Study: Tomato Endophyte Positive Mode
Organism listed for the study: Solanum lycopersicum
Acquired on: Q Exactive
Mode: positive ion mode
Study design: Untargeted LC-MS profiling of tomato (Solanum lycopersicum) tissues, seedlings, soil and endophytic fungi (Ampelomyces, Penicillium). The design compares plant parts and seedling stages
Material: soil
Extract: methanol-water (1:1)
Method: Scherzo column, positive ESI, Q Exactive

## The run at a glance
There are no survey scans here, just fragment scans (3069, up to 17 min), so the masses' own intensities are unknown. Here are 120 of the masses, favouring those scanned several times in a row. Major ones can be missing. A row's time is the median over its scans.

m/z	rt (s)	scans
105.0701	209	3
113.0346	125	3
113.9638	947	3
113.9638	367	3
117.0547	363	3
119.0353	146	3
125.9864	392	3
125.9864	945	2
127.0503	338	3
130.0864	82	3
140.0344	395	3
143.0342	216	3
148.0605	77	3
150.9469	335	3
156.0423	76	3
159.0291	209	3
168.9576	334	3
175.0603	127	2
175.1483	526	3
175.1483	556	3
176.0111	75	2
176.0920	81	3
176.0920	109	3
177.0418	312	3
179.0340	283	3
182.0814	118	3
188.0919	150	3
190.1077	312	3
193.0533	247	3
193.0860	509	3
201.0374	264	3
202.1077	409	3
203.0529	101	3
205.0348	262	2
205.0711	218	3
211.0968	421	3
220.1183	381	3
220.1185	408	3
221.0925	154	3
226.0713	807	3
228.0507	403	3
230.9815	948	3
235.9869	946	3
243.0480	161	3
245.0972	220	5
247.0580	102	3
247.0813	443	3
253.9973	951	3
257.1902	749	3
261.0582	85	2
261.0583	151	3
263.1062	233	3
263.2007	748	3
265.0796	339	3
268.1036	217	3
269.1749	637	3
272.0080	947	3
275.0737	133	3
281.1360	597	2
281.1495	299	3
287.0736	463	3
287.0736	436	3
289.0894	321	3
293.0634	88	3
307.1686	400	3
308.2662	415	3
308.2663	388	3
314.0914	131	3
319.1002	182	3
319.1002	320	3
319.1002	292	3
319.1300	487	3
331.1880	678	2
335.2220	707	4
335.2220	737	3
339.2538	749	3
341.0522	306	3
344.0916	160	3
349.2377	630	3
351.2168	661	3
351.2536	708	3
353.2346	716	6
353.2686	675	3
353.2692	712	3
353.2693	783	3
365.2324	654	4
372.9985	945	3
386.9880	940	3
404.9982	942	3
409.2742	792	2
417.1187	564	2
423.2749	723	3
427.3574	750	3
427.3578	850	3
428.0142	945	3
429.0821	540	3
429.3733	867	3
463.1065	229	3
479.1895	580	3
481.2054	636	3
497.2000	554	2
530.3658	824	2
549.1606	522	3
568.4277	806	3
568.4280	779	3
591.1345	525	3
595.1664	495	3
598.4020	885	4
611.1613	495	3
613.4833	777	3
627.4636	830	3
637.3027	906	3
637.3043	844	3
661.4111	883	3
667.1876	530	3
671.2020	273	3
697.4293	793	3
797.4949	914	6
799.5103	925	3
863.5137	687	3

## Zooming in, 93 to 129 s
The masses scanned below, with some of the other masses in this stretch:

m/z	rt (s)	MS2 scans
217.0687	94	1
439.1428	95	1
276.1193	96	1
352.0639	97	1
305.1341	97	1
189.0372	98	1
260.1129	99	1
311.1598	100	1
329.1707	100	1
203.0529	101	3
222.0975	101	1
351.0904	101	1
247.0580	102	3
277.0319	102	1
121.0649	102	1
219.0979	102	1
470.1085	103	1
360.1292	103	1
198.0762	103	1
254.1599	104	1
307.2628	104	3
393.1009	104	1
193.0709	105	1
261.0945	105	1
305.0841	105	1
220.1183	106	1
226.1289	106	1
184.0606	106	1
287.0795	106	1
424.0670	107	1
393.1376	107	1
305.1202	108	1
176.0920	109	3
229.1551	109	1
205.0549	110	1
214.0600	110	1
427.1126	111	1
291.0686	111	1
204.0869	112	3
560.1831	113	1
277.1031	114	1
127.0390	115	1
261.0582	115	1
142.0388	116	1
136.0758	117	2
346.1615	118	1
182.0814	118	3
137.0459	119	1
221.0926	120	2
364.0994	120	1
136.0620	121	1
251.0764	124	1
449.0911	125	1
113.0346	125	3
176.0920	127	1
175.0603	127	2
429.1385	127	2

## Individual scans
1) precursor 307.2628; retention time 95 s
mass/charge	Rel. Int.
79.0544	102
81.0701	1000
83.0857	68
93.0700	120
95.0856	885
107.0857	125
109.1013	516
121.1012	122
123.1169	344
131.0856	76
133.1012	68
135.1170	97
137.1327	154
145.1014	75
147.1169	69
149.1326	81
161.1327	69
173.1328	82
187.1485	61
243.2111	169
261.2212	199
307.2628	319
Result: Ion C20H35O2+, likely [M+H]+ of C20H34O2; structure open. Estimated probability 0.97. Likely class: Fatty Acyls.
Peak assignments: 307.2628 = C20H35O2+ precursor | 261.2212 = C18H29O+ (C2H6O lost) | 243.2111 = C18H27+ | 161.1327 = C12H17+ (C8H18O2 lost) | 149.1326 = C11H17+ (C9H18O2 lost) | 147.1169 = C11H15+ (C9H20O2 lost) | 145.1014 = C11H13+ | 137.1327 = C10H17+ (C10H18O2 lost) | 135.1170 = C10H15+ (C10H20O2 lost) | 133.1012 = C10H13+ (C10H22O2 lost) | 131.0856 = C10H11+ | 123.1169 = C9H15+ (C11H20O2 lost) | 121.1012 = C9H13+ (C11H22O2 lost) | 109.1013 = C8H13+ (C12H22O2 lost) | 107.0857 = C8H11+ | 95.0856 = C7H11+ | 93.0700 = C7H9+ | 83.0857 = C6H11+ | 81.0701 = C6H9+ | 79.0544 = C6H7+

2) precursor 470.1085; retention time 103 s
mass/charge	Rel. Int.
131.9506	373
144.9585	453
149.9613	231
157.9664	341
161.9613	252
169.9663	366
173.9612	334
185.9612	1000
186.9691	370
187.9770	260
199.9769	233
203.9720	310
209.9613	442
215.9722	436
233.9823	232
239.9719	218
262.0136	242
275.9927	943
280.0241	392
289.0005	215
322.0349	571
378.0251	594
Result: Likely iron adduct ion: FeC16H30O12+. Estimated probability 0.87.

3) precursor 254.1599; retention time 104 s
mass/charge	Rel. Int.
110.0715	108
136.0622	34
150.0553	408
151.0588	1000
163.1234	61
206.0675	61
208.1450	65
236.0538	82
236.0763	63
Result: Best ion formula, uncertain: C11H20N5O2+. A better scan would help confirm this. Much of the strong signal is not assigned to this ion.

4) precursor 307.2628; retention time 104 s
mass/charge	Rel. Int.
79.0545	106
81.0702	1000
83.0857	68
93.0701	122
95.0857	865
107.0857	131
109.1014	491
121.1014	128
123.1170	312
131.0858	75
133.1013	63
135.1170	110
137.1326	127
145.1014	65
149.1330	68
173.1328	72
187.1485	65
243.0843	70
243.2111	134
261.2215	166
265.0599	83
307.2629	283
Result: Ion C20H35O2+, likely [M+H]+ of C20H34O2; structure open. Estimated probability 0.97. Likely class: Fatty Acyls.
Peak assignments: 307.2629 = C20H35O2+ precursor | 261.2215 = C18H29O+ (C2H6O lost) | 243.2111 = C18H27+ | 149.1330 = C11H17+ (C9H18O2 lost) | 145.1014 = C11H13+ | 137.1326 = C10H17+ (C10H18O2 lost) | 135.1170 = C10H15+ (C10H20O2 lost) | 133.1013 = C10H13+ (C10H22O2 lost) | 131.0858 = C10H11+ | 123.1170 = C9H15+ (C11H20O2 lost) | 121.1014 = C9H13+ (C11H22O2 lost) | 109.1014 = C8H13+ (C12H22O2 lost) | 107.0857 = C8H11+ | 95.0857 = C7H11+ | 93.0701 = C7H9+ | 83.0857 = C6H11+ | 81.0702 = C6H9+ | 79.0545 = C6H7+

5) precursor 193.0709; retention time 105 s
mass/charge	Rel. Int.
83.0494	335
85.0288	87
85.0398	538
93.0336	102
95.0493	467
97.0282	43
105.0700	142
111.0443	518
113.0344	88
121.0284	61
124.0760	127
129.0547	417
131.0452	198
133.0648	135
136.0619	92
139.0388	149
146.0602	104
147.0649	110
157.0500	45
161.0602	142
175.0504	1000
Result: [M+H]+ of C7H12O6; best candidate, uncertain: Quinic acid, O=C(O)C1(O)CC(O)C(O)C(O)C1.

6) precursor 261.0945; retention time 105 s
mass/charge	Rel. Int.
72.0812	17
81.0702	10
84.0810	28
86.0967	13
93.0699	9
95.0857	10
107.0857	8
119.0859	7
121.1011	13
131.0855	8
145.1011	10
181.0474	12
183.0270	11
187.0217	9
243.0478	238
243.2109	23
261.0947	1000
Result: By mass alone: 121.1011 C9H13+, 86.0967 C5H12N+, 84.0810 C5H10N+, 72.0812 C4H10N+. No formula scored well. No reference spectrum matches.

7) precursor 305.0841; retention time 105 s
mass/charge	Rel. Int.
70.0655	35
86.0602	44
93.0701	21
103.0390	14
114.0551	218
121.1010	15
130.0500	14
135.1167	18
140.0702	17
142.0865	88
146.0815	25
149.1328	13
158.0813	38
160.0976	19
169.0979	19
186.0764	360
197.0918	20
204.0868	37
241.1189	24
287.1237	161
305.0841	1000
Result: Ion formula C10H18NaO9+; adduct and structure open. A better scan would help confirm this.

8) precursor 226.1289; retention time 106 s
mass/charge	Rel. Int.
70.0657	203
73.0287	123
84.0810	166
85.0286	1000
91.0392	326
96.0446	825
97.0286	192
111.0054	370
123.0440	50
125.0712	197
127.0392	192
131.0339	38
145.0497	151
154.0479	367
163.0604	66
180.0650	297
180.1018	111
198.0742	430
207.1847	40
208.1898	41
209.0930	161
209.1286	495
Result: Best ion formula, uncertain: C8H20NO6+. Estimated probability 0.71.
Peak assignments: 163.0604 = C6H11O5+ | 145.0497 = C6H9O4+ | 127.0392 = C6H7O3+ | 123.0440 = C7H7O2+ | 97.0286 = C5H5O2+ | 91.0392 = C3H7O3+ (C5H13NO3 lost) | 85.0286 = C4H5O2+ | 73.0287 = C3H5O2+

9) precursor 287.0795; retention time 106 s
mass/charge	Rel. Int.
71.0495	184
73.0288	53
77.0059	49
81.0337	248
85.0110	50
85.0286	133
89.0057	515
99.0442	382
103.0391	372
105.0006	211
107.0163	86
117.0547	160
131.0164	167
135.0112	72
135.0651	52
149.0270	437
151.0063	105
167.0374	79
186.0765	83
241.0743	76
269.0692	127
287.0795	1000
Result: Best ion formula, uncertain: C9H19O8S+. Estimated probability 0.85.
Peak assignments: 287.0795 = C9H19O8S+ precursor | 269.0692 = C9H17O7S+ (H2O lost) | 241.0743 = C8H17O6S+ (CH2O2 lost) | 167.0374 = C5H11O4S+ (C4H8O4 lost) | 151.0063 = C4H7O4S+ (C5H12O4 lost) | 149.0270 = C5H9O3S+ (C4H10O5 lost) | 135.0651 = C5H11O4+ (C4H8O4S lost) | 135.0112 = C4H7O3S+ (C5H12O5 lost) | 131.0164 = C5H7O2S+ | 117.0547 = C5H9O3+ (C4H10O5S lost) | 107.0163 = C3H7O2S+ (C6H12O6 lost) | 105.0006 = C3H5O2S+ (C6H14O6 lost) | 103.0391 = C4H7O3+ (C5H12O5S lost) | 99.0442 = C5H7O2+ | 89.0057 = C3H5OS+ (C6H14O7 lost) | 85.0286 = C4H5O2+ | 85.0110 = C4H5S+ | 81.0337 = C5H5O+ | 77.0059 = C2H5OS+ | 73.0288 = C3H5O2+ | 71.0495 = C4H7O+
Possible structures for C9H18O8S [M+H]+ (probability): O=C(O)C(O)CCS(=O)CC(O)C(O)C(O)CO (in silico), p=0.13 | other, p=0.87

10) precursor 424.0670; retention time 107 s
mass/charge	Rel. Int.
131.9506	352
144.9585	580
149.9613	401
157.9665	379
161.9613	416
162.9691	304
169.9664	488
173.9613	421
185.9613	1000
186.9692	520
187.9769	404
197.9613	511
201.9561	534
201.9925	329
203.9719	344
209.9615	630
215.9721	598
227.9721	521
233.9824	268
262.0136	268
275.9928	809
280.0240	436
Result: Likely inorganic or metal-containing ion. Estimated probability 0.80.

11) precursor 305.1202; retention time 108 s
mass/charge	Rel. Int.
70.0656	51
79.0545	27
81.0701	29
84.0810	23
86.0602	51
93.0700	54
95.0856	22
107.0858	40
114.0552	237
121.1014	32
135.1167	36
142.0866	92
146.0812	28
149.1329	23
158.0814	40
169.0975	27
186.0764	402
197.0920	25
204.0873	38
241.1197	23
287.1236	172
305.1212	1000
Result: By mass alone: 149.1329 C11H17+, 146.0812 C6H12NO3+, 135.1167 C10H15+, 121.1014 C9H13+, 107.0858 C8H11+, 95.0856 C7H11+, 93.0700 C7H9+, 86.0602 C4H8NO+, 84.0810 C5H10N+, 81.0701 C6H9+, 79.0545 C6H7+, 70.0656 C4H8N+. No formula scored well. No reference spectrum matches.

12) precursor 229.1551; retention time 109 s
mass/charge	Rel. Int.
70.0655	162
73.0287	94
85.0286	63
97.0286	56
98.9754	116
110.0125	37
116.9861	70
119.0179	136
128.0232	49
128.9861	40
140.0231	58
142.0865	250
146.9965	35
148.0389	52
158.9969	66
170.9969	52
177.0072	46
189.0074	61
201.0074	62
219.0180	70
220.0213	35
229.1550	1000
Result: Best ion formula, uncertain: C11H21N2O3+. A better scan would help confirm this.

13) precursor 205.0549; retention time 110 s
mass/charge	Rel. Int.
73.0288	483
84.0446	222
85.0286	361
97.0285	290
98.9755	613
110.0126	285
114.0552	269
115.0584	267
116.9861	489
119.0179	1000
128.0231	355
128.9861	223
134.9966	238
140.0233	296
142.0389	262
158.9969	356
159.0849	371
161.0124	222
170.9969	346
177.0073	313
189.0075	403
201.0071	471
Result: By mass alone: 97.0285 C5H5O2+, 85.0286 C4H5O2+, 73.0288 C3H5O2+. No formula scored well. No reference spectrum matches.

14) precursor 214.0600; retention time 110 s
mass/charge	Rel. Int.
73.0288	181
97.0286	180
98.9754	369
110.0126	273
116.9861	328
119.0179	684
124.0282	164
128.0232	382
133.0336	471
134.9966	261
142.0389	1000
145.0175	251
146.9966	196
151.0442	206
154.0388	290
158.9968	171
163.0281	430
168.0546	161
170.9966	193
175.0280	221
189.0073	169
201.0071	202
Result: Mass differences fit CH2O2 to 168.0546, C2H4O2 to 154.0388. By mass alone: 97.0286 C5H5O2+, 73.0288 C3H5O2+. No formula scored well. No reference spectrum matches.

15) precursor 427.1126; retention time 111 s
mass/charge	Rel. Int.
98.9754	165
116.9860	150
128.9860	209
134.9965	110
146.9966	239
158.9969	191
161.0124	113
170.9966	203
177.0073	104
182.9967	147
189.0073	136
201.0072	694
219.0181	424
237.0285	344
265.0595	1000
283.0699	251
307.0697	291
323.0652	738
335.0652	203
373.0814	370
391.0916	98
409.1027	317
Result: Likely metal adduct ion. Estimated probability 0.82.

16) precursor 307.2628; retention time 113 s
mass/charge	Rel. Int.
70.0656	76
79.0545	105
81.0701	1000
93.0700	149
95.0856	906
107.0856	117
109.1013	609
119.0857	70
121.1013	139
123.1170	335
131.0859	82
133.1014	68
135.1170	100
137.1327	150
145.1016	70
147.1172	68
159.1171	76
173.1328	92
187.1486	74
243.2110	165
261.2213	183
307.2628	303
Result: Ion C20H35O2+, likely [M+H]+ of C20H34O2; structure open. Estimated probability 0.97. Likely class: Fatty Acyls.
Peak assignments: 307.2628 = C20H35O2+ precursor | 261.2213 = C18H29O+ (C2H6O lost) | 243.2110 = C18H27+ | 159.1171 = C12H15+ | 147.1172 = C11H15+ (C9H20O2 lost) | 145.1016 = C11H13+ | 137.1327 = C10H17+ (C10H18O2 lost) | 135.1170 = C10H15+ (C10H20O2 lost) | 133.1014 = C10H13+ (C10H22O2 lost) | 131.0859 = C10H11+ | 123.1170 = C9H15+ (C11H20O2 lost) | 121.1013 = C9H13+ (C11H22O2 lost) | 119.0857 = C9H11+ (C11H24O2 lost) | 109.1013 = C8H13+ (C12H22O2 lost) | 107.0856 = C8H11+ | 95.0856 = C7H11+ | 93.0700 = C7H9+ | 81.0701 = C6H9+ | 79.0545 = C6H7+

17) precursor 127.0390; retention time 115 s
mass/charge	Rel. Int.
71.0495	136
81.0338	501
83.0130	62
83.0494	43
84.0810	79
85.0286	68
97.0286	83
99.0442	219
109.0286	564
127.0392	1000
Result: Mass differences fit H2O to 109.0286, CO to 99.0442, CH2O to 97.0286, CH2O2 to 81.0338. By mass alone: 109.0286 C6H5O2+, 99.0442 C5H7O2+, 97.0286 C5H5O2+, 85.0286 C4H5O2+, 83.0494 C5H7O+, 83.0130 C4H3O2+, 81.0338 C5H5O+, 71.0495 C4H7O+. No formula scored well. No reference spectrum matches.

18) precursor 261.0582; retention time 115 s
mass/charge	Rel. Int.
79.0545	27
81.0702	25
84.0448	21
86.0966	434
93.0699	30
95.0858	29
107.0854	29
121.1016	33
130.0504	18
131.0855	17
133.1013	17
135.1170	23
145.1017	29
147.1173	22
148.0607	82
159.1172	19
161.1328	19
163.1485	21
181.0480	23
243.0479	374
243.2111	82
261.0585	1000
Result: Mass differences fit H2O to 243.0479. By mass alone: 107.0854 C8H11+, 93.0699 C7H9+, 81.0702 C6H9+, 79.0545 C6H7+. No formula scored well. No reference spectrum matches.

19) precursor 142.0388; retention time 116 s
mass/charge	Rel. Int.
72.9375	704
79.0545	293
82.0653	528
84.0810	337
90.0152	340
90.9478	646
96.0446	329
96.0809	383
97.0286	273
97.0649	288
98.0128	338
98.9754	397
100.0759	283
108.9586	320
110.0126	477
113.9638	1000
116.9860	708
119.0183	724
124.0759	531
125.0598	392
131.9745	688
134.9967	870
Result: Mass differences fit CH4O to 110.0126. By mass alone: 97.0286 C5H5O2+, 96.0446 C5H6NO+, 79.0545 C6H7+. No formula scored well. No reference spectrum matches.

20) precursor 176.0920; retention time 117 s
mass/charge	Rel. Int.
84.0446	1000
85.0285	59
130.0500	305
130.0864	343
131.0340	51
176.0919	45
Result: Likely Poly(gamma-ethyl L-glutamate), CCOC(=O)CCC(N)C(=O)O (C7H13NO4, [M+H]+). Estimated probability 0.77. Likely class: Carboxylic acids and derivatives.
Peak assignments: 176.0919 = C7H14NO4+ precursor | 131.0340 = C5H7O4+ (C2H7N lost) | 130.0864 = C6H12NO2+ (CH2O2 lost) | 130.0500 = C5H8NO3+ (C2H6O lost) | 85.0285 = C4H5O2+ (C3H9NO2 lost) | 84.0446 = C4H6NO+ (C3H8O3 lost)
Possible structures for C7H13NO4 [M+H]+ (probability): Poly(gamma-ethyl L-glutamate), CCOC(=O)CCC(N)C(=O)O, p=0.77 | other, p=0.23

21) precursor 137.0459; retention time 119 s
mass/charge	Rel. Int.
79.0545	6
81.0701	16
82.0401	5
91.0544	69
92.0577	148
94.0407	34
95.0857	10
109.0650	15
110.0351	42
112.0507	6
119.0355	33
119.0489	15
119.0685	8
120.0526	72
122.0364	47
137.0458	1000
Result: Ion C5H5N4O+, likely [M+H]+ of C5H4N4O; structure open.

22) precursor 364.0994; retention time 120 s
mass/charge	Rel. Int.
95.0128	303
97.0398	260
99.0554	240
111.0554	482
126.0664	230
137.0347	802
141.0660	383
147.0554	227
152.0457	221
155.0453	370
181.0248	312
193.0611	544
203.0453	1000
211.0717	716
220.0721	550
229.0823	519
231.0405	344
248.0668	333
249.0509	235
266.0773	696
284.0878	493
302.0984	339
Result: Tentative formulas, best first: C12H18N3O10+, score 0.60. If right, neutral C12H17N3O10, [M+H]+. Under C12H18N3O10+: fragment formulas: 302.0984 C11H16N3O7+, 284.0878 C11H14N3O6+, 266.0773 C11H12N3O5+, 249.0509 C11H9N2O5+, 248.0668 C11H10N3O4+, 231.0405 C11H7N2O4+, 229.0823 C9H13N2O5+, 220.0721 C10H10N3O3+, 211.0717 C9H11N2O4+, 203.0453 C10H7N2O3+, 193.0611 C9H9N2O3+, 181.0248 C7H5N2O4+, 155.0453 C6H7N2O3+, 152.0457 C6H6N3O2+, 147.0554 C8H7N2O+, 141.0660 C6H9N2O2+, 137.0347 C6H5N2O2+, 126.0664 C5H8N3O+, 111.0554 C5H7N2O+, 99.0554 C4H7N2O+, 97.0398 C4H5N2O+, 95.0128 C5H3O2+. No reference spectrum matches.

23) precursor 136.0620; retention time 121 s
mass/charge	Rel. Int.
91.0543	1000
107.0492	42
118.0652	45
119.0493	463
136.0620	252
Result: Ion formula C5H6N5+; adduct and structure open. Much of the strong signal is not assigned to this ion.

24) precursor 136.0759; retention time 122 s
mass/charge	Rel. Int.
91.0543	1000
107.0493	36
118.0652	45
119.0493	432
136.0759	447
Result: Ion formula C8H10NO+; adduct and structure open. Possibly formed in the source. Estimated probability 1.00.
Peak assignments: 136.0759 = C8H10NO+ precursor | 119.0493 = C8H7O+ (NH3 lost) | 118.0652 = C8H8N+ (H2O lost) | 91.0543 = C7H7+ (CH3NO lost)

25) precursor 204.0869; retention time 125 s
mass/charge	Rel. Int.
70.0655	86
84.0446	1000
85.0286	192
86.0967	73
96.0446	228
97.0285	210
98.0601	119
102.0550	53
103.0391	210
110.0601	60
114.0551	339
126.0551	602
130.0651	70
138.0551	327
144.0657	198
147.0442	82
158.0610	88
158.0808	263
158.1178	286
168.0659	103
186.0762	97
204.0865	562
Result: Ion formula C8H14NO5+; adduct and structure open. Estimated probability 1.00.
Peak assignments: 204.0865 = C8H14NO5+ precursor | 186.0762 = C8H12NO4+ (H2O lost) | 168.0659 = C8H10NO3+ (2 H2O lost) | 158.0808 = C7H12NO3+ (CH2O2 lost) | 144.0657 = C6H10NO3+ (C2H4O2 lost) | 138.0551 = C7H8NO2+ | 126.0551 = C6H8NO2+ (C2H6O3 lost) | 114.0551 = C5H8NO2+ (C3H6O3 lost) | 110.0601 = C6H8NO+ (C2H6O4 lost) | 103.0391 = C4H7O3+ (C4H7NO2 lost) | 102.0550 = C4H8NO2+ (C4H6O3 lost) | 98.0601 = C5H8NO+ (C3H6O4 lost) | 97.0285 = C5H5O2+ (C3H9NO3 lost) | 96.0446 = C5H6NO+ (C3H8O4 lost) | 86.0967 = C5H12N+ (C3H2O5 lost) | 85.0286 = C4H5O2+ (C4H9NO3 lost) | 84.0446 = C4H6NO+ (C4H8O4 lost) | 70.0655 = C4H8N+ (C4H6O5 lost)

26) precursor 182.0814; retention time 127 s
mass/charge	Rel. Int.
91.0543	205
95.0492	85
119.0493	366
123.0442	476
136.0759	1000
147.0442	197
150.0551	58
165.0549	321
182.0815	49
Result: Ion formula C9H12NO3+; adduct and structure open. Estimated probability 1.00. Likely class: Carboxylic acids and derivatives.
Peak assignments: 182.0815 = C9H12NO3+ precursor | 165.0549 = C9H9O3+ (NH3 lost) | 150.0551 = C8H8NO2+ (CH4O lost) | 147.0442 = C9H7O2+ (H2O + NH3 lost) | 136.0759 = C8H10NO+ (CH2O2 lost) | 123.0442 = C7H7O2+ (C2H5NO lost) | 119.0493 = C8H7O+ (CH5NO2 lost) | 95.0492 = C6H7O+ (C3H5NO2 lost) | 91.0543 = C7H7+ (C2H5NO3 lost)

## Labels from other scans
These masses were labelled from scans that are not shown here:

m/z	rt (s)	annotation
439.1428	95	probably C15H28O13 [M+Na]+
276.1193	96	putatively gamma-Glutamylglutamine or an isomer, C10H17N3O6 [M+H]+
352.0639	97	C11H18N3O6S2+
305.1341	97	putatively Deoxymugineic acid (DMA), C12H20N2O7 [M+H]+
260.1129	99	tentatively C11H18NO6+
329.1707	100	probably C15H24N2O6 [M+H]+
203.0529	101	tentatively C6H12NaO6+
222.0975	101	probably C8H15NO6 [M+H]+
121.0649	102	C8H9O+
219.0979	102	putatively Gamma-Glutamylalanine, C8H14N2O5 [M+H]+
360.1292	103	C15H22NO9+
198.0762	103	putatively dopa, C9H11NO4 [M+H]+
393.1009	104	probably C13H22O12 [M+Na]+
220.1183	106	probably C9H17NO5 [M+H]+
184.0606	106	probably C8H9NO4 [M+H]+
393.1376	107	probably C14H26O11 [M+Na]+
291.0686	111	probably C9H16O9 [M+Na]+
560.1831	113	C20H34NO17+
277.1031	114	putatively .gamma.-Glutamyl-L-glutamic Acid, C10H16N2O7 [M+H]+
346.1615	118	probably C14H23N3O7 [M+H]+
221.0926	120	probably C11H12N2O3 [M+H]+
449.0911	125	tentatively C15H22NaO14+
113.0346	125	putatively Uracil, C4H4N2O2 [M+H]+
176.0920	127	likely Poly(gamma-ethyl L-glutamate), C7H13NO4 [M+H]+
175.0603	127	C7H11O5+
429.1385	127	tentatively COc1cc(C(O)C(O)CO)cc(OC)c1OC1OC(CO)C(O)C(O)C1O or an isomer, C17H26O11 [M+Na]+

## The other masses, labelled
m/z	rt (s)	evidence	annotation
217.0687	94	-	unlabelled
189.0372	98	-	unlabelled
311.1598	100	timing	probably [M+H-H2O]+ of the molecule that gives 329.1707 (C15H24N2O6)
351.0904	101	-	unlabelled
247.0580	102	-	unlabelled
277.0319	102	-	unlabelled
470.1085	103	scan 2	probably an iron adduct ion
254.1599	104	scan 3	tentatively C11H20N5O2+ (the spectrum may be mixed)
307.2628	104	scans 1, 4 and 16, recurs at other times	probably C20H34O2 [M+H]+ (perhaps background, or a peak's tail)
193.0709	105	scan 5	tentatively Quinic acid, C7H12O6 [M+H]+
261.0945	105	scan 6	unlabelled
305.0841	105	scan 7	probably C10H18NaO9+
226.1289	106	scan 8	tentatively C8H20NO6+
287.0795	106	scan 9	tentatively C9H19O8S+
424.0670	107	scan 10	probably an inorganic or metal-containing ion
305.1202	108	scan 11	unlabelled
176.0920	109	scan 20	likely Poly(gamma-ethyl L-glutamate), C7H13NO4 [M+H]+
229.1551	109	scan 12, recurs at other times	tentatively C11H21N2O3+ (perhaps background, or a peak's tail)
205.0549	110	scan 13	unlabelled
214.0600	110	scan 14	unlabelled
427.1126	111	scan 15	probably a metal adduct ion
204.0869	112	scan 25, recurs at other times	C8H14NO5+ (perhaps background, or a peak's tail)
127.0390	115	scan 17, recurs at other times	unlabelled (perhaps background, or a peak's tail)
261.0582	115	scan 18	unlabelled
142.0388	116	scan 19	unlabelled
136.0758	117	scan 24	C8H10NO+
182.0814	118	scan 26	C9H12NO3+
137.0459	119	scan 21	probably C5H4N4O [M+H]+
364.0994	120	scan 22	unlabelled
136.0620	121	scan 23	probably C5H6N5+ (the spectrum may be mixed)
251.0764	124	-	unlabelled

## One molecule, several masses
- At 100 s, 2 masses probably come from one molecule, C15H24N2O6: 329.1707 [M+H]+ and 311.1598 [M+H-H2O]+.